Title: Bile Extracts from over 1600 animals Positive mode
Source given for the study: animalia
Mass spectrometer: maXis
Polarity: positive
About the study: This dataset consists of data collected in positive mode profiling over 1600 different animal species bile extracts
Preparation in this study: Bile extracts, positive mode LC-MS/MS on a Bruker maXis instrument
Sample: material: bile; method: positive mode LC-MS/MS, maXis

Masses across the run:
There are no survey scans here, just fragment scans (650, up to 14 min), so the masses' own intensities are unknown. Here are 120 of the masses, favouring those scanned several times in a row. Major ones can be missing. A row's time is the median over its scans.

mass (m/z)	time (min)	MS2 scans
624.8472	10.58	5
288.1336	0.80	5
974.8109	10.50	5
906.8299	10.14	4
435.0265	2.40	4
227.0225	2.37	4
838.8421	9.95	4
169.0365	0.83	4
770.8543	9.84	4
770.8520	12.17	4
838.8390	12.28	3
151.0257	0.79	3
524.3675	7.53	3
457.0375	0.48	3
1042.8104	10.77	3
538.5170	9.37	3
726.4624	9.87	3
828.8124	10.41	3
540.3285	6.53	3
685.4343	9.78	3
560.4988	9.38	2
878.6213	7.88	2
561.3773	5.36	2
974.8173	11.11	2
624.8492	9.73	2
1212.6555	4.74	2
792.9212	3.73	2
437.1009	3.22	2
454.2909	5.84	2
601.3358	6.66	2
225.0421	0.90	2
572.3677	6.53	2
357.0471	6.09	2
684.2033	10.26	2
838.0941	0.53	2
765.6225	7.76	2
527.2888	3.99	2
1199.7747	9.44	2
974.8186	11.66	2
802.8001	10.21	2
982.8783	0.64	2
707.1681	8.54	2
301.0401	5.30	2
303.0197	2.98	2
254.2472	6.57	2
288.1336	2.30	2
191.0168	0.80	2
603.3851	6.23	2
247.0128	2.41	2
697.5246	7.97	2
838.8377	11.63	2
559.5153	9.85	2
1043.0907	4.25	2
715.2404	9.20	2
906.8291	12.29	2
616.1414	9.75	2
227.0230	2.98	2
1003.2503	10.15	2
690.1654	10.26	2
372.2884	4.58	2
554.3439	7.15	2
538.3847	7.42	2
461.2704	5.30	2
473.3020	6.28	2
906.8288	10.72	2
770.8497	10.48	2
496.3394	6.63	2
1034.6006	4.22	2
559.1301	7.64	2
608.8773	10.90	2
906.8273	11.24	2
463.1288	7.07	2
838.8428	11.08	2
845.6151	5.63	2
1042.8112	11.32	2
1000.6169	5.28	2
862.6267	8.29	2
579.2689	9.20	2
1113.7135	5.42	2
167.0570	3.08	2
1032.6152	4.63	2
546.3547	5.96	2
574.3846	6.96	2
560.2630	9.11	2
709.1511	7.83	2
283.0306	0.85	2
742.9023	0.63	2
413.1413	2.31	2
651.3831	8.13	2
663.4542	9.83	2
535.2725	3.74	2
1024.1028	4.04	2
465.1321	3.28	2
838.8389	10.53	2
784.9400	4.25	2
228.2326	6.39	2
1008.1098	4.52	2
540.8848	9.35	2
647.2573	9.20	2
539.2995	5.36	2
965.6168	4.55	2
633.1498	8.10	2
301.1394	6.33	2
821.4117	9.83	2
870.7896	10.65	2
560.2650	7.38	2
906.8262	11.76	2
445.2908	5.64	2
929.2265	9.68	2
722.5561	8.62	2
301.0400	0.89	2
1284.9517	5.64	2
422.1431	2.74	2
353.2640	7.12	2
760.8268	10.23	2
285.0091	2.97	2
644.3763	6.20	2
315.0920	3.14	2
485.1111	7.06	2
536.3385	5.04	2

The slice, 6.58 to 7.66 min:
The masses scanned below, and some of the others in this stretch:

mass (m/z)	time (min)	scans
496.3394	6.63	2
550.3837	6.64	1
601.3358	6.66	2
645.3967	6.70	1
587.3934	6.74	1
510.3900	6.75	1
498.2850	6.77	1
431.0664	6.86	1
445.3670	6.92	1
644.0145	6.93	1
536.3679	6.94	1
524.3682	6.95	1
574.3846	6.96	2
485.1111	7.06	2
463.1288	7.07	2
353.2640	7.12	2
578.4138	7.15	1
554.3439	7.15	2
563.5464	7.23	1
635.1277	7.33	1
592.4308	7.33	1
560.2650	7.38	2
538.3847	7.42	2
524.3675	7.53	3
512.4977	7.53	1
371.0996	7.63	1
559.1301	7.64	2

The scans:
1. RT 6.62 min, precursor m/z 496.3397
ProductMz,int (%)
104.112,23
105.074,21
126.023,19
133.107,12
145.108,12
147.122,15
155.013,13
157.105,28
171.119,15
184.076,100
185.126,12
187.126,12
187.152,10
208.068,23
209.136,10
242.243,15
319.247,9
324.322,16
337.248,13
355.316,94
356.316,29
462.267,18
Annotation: Ion formula C24H51NO7P+; adduct and structure open. This scan alone may not settle the call.

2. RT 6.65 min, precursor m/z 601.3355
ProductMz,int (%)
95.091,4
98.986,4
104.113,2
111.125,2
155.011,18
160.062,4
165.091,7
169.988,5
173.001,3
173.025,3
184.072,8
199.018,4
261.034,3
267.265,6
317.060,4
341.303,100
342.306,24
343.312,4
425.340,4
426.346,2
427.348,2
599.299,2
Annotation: Probably LPI 18:0, C27H53O12P, as [M+H]+.
Annotated peaks: m/z 98.986 H4O4P+ | m/z 155.011 C3H8O5P+ | m/z 165.091 C10H13O2+ | m/z 341.303 C21H41O3+ | m/z 425.340 C22H50O5P+ (C5H4O7 lost)

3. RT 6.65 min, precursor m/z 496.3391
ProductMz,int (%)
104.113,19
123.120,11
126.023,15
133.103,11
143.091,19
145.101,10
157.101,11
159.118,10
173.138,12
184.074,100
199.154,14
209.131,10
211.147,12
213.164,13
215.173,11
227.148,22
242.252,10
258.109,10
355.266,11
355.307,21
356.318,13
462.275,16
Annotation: Ion formula probably C24H51NO7P+.
Annotated peaks: m/z 133.103 C10H13+ | m/z 145.101 C11H13+ | m/z 157.101 C12H13+ | m/z 159.118 C12H15+ | m/z 184.074 C5H15NO4P+ | m/z 213.164 C16H21+ | m/z 258.109 C8H21NO6P+ | m/z 356.318 C21H42NO3+ (C3H9O4P lost)

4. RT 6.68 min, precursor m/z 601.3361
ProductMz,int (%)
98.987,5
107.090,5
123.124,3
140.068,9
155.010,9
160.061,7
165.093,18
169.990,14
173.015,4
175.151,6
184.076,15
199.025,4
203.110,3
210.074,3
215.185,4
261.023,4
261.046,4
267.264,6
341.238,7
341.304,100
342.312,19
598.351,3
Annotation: Probably LPI 18:0, C27H53O12P, as [M+H]+. This scan alone may not settle the call.
Annotated peaks: m/z 155.010 C3H8O5P+ | m/z 199.025 C8H7O6+ | m/z 341.304 C21H41O3+

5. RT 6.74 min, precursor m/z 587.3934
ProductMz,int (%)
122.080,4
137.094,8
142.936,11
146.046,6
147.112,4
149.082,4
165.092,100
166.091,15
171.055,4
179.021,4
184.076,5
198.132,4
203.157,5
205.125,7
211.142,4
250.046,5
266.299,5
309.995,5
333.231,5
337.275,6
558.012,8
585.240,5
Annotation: Ion formula probably C35H55O7+. Another ion of the same compound would help confirm this.
Annotated peaks: m/z 149.082 C6H13O4+ | m/z 165.092 C10H13O2+ | m/z 337.275 C21H37O3+

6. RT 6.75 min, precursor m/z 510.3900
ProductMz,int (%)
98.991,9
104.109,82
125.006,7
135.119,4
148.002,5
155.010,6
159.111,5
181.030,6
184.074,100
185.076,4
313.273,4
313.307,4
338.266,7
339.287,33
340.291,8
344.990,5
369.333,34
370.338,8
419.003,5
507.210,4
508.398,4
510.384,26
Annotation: Ion formula C26H57NO6P+; adduct and structure open. This scan alone may not settle the call.

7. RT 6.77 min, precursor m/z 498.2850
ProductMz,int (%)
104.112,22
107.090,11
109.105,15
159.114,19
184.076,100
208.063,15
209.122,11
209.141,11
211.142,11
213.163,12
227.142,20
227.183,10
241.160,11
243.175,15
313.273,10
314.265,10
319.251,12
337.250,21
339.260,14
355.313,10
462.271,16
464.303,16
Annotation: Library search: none. No confident formula.

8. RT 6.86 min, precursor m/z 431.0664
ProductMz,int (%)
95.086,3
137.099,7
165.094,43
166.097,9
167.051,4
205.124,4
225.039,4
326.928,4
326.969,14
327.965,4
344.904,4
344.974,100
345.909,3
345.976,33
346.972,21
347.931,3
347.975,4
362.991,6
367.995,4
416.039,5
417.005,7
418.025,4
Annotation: Likely inorganic or metal-containing ion.

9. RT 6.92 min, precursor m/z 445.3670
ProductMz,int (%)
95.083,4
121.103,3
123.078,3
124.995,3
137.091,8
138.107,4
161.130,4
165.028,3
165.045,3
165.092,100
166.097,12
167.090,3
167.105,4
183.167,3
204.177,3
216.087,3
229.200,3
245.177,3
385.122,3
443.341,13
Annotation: Ion formula probably C29H49O3+. Likely class: Steroids and steroid derivatives. This scan alone may not settle the call.
Annotated peaks: m/z 165.092 C10H13O2+ | m/z 167.105 C10H15O2+

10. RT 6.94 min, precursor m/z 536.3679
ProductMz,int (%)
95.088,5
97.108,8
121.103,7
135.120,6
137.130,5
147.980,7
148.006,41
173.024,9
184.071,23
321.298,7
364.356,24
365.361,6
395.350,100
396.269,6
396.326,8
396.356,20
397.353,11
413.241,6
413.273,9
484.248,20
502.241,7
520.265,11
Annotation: Ion formula probably C27H55NO7P+. Likely class: Glycerophospholipids.
Annotated peaks: m/z 121.103 C9H13+ | m/z 147.980 C3H3NO4P+ | m/z 364.356 C24H46NO+ (C3H9O6P lost) | m/z 395.350 C25H47O3+ (C2H8NO4P lost) | m/z 396.326 C20H47NO4P+ (C7H8O3 lost)

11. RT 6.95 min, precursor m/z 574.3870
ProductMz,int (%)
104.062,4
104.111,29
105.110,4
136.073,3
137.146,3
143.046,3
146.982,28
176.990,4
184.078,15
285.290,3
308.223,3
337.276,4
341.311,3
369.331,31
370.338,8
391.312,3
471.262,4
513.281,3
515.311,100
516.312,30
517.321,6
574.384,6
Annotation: Likely formula C28H58NO7P ([M+Na]+, ion C28H58NNaO7P+). Likely class: Glycerophospholipids.
Annotated peaks: m/z 146.982 C2H5NaO4P+ | m/z 515.311 C25H49NaO7P+ (C3H9N lost) | m/z 574.384 precursor

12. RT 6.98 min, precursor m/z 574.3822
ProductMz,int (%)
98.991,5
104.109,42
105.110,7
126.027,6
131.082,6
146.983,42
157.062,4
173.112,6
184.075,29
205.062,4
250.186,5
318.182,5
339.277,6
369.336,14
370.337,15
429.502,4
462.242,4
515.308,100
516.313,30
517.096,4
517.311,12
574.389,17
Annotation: Likely formula C28H58NO7P ([M+Na]+, ion C28H58NNaO7P+). Likely class: Glycerophospholipids.
Annotated peaks: m/z 369.336 C23H45O3+ | m/z 515.308 C25H49NaO7P+ (C3H9N lost) | m/z 574.389 precursor

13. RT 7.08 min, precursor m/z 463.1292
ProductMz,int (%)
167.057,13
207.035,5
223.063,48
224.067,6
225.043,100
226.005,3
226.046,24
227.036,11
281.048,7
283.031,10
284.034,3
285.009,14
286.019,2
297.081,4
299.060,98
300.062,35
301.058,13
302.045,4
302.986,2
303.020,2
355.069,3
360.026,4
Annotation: Likely siloxane background ion.

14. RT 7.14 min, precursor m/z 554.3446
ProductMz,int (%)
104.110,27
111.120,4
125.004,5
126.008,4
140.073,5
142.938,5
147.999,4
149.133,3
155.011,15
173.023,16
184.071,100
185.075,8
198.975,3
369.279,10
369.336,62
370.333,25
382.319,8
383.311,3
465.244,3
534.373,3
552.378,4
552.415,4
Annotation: Ion formula C26H53NO9P+; adduct and structure open. This scan alone may not settle the call.

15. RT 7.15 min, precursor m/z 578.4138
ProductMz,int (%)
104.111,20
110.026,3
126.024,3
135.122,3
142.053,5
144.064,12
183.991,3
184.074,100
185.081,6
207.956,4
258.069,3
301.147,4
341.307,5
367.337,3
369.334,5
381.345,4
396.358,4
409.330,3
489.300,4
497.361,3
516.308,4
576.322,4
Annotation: Tentatively the lipid LPC 22:1 or its isomer PC O-22:1 (C30H60NO7P, [M+H]+).
Annotated peaks: m/z 185.081 C9H13O4+ | m/z 341.307 C21H41O3+ | m/z 369.334 C23H45O3+

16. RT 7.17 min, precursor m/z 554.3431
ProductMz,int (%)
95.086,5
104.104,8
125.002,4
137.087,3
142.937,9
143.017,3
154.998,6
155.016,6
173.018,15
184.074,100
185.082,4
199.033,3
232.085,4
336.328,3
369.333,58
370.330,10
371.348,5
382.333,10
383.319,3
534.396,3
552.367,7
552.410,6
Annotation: Ion formula probably C26H53NO9P+. Likely class: Glycerophospholipids.
Annotated peaks: m/z 95.086 C7H11+ | m/z 185.082 C9H13O4+ | m/z 370.330 C22H44NO3+ (C4H9O6P lost) | m/z 382.333 C23H44NO3+ (C3H9O6P lost)

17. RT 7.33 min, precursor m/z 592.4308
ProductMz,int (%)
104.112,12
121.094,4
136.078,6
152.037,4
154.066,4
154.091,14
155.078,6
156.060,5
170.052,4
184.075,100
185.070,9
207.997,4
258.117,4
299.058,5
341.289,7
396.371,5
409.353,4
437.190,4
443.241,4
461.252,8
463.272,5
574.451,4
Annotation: Probably PC O-23:1, C31H62NO7P, as [M+H]+.
Annotated peaks: m/z 154.066 C11H8N+

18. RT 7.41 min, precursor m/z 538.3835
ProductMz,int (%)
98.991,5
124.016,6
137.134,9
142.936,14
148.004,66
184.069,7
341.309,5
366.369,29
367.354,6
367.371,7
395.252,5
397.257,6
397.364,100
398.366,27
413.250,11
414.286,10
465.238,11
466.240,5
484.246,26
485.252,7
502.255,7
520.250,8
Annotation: Ion formula probably C27H57NO7P+.

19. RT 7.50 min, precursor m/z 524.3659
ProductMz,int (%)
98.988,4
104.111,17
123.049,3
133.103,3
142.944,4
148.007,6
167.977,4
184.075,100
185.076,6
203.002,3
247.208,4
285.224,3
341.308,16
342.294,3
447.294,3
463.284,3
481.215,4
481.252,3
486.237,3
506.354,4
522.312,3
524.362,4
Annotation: Ion formula probably C26H55NO7P+. Likely class: Glycerophospholipids.

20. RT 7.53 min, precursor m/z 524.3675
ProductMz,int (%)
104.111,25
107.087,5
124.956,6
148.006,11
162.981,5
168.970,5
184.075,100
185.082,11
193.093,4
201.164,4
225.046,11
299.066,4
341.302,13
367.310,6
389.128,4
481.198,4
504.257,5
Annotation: Ion formula C26H55NO7P+; adduct and structure open.
Annotated peaks: m/z 184.075 C12H10NO+ | m/z 185.082 C9H13O4+ | m/z 201.164 C15H21+

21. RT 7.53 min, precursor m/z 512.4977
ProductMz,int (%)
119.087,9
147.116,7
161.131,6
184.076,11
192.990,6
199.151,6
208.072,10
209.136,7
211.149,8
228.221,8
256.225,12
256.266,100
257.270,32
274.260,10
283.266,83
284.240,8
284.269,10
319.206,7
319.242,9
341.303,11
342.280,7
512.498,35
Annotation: Ion formula probably C32H66NO3+. This scan alone may not settle the call.

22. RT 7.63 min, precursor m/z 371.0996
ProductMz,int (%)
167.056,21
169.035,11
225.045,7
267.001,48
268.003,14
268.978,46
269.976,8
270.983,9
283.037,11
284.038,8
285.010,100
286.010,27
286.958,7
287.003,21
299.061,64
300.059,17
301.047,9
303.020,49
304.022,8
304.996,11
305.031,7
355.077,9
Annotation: Likely siloxane background ion.

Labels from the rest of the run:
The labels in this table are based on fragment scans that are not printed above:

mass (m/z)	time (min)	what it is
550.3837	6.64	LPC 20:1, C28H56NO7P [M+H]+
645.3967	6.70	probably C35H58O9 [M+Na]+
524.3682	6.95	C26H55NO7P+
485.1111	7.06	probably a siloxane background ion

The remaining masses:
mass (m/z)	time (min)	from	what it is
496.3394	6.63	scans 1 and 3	probably C24H51NO7P+
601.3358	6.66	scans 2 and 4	likely LPI 18:0, C27H53O12P [M+H]+
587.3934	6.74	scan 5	tentatively C35H55O7+
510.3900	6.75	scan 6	probably C26H57NO6P+
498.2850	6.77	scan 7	unknown
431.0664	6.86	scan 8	probably an inorganic or metal-containing ion
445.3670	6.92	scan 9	tentatively C29H49O3+
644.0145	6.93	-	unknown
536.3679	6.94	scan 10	tentatively C27H55NO7P+
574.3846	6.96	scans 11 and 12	probably C28H58NO7P [M+Na]+
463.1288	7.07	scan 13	probably a siloxane background ion
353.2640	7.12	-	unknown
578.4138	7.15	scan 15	tentatively LPC 22:1 or its isomer PC O-22:1, C30H60NO7P [M+H]+
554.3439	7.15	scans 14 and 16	probably C26H53NO9P+
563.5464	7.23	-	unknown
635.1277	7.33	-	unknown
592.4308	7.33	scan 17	likely PC O-23:1, C31H62NO7P [M+H]+
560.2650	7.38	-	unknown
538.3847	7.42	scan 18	tentatively C27H57NO7P+
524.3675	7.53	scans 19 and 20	tentatively C26H55NO7P+
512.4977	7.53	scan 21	tentatively C32H66NO3+
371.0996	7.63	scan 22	probably a siloxane background ion
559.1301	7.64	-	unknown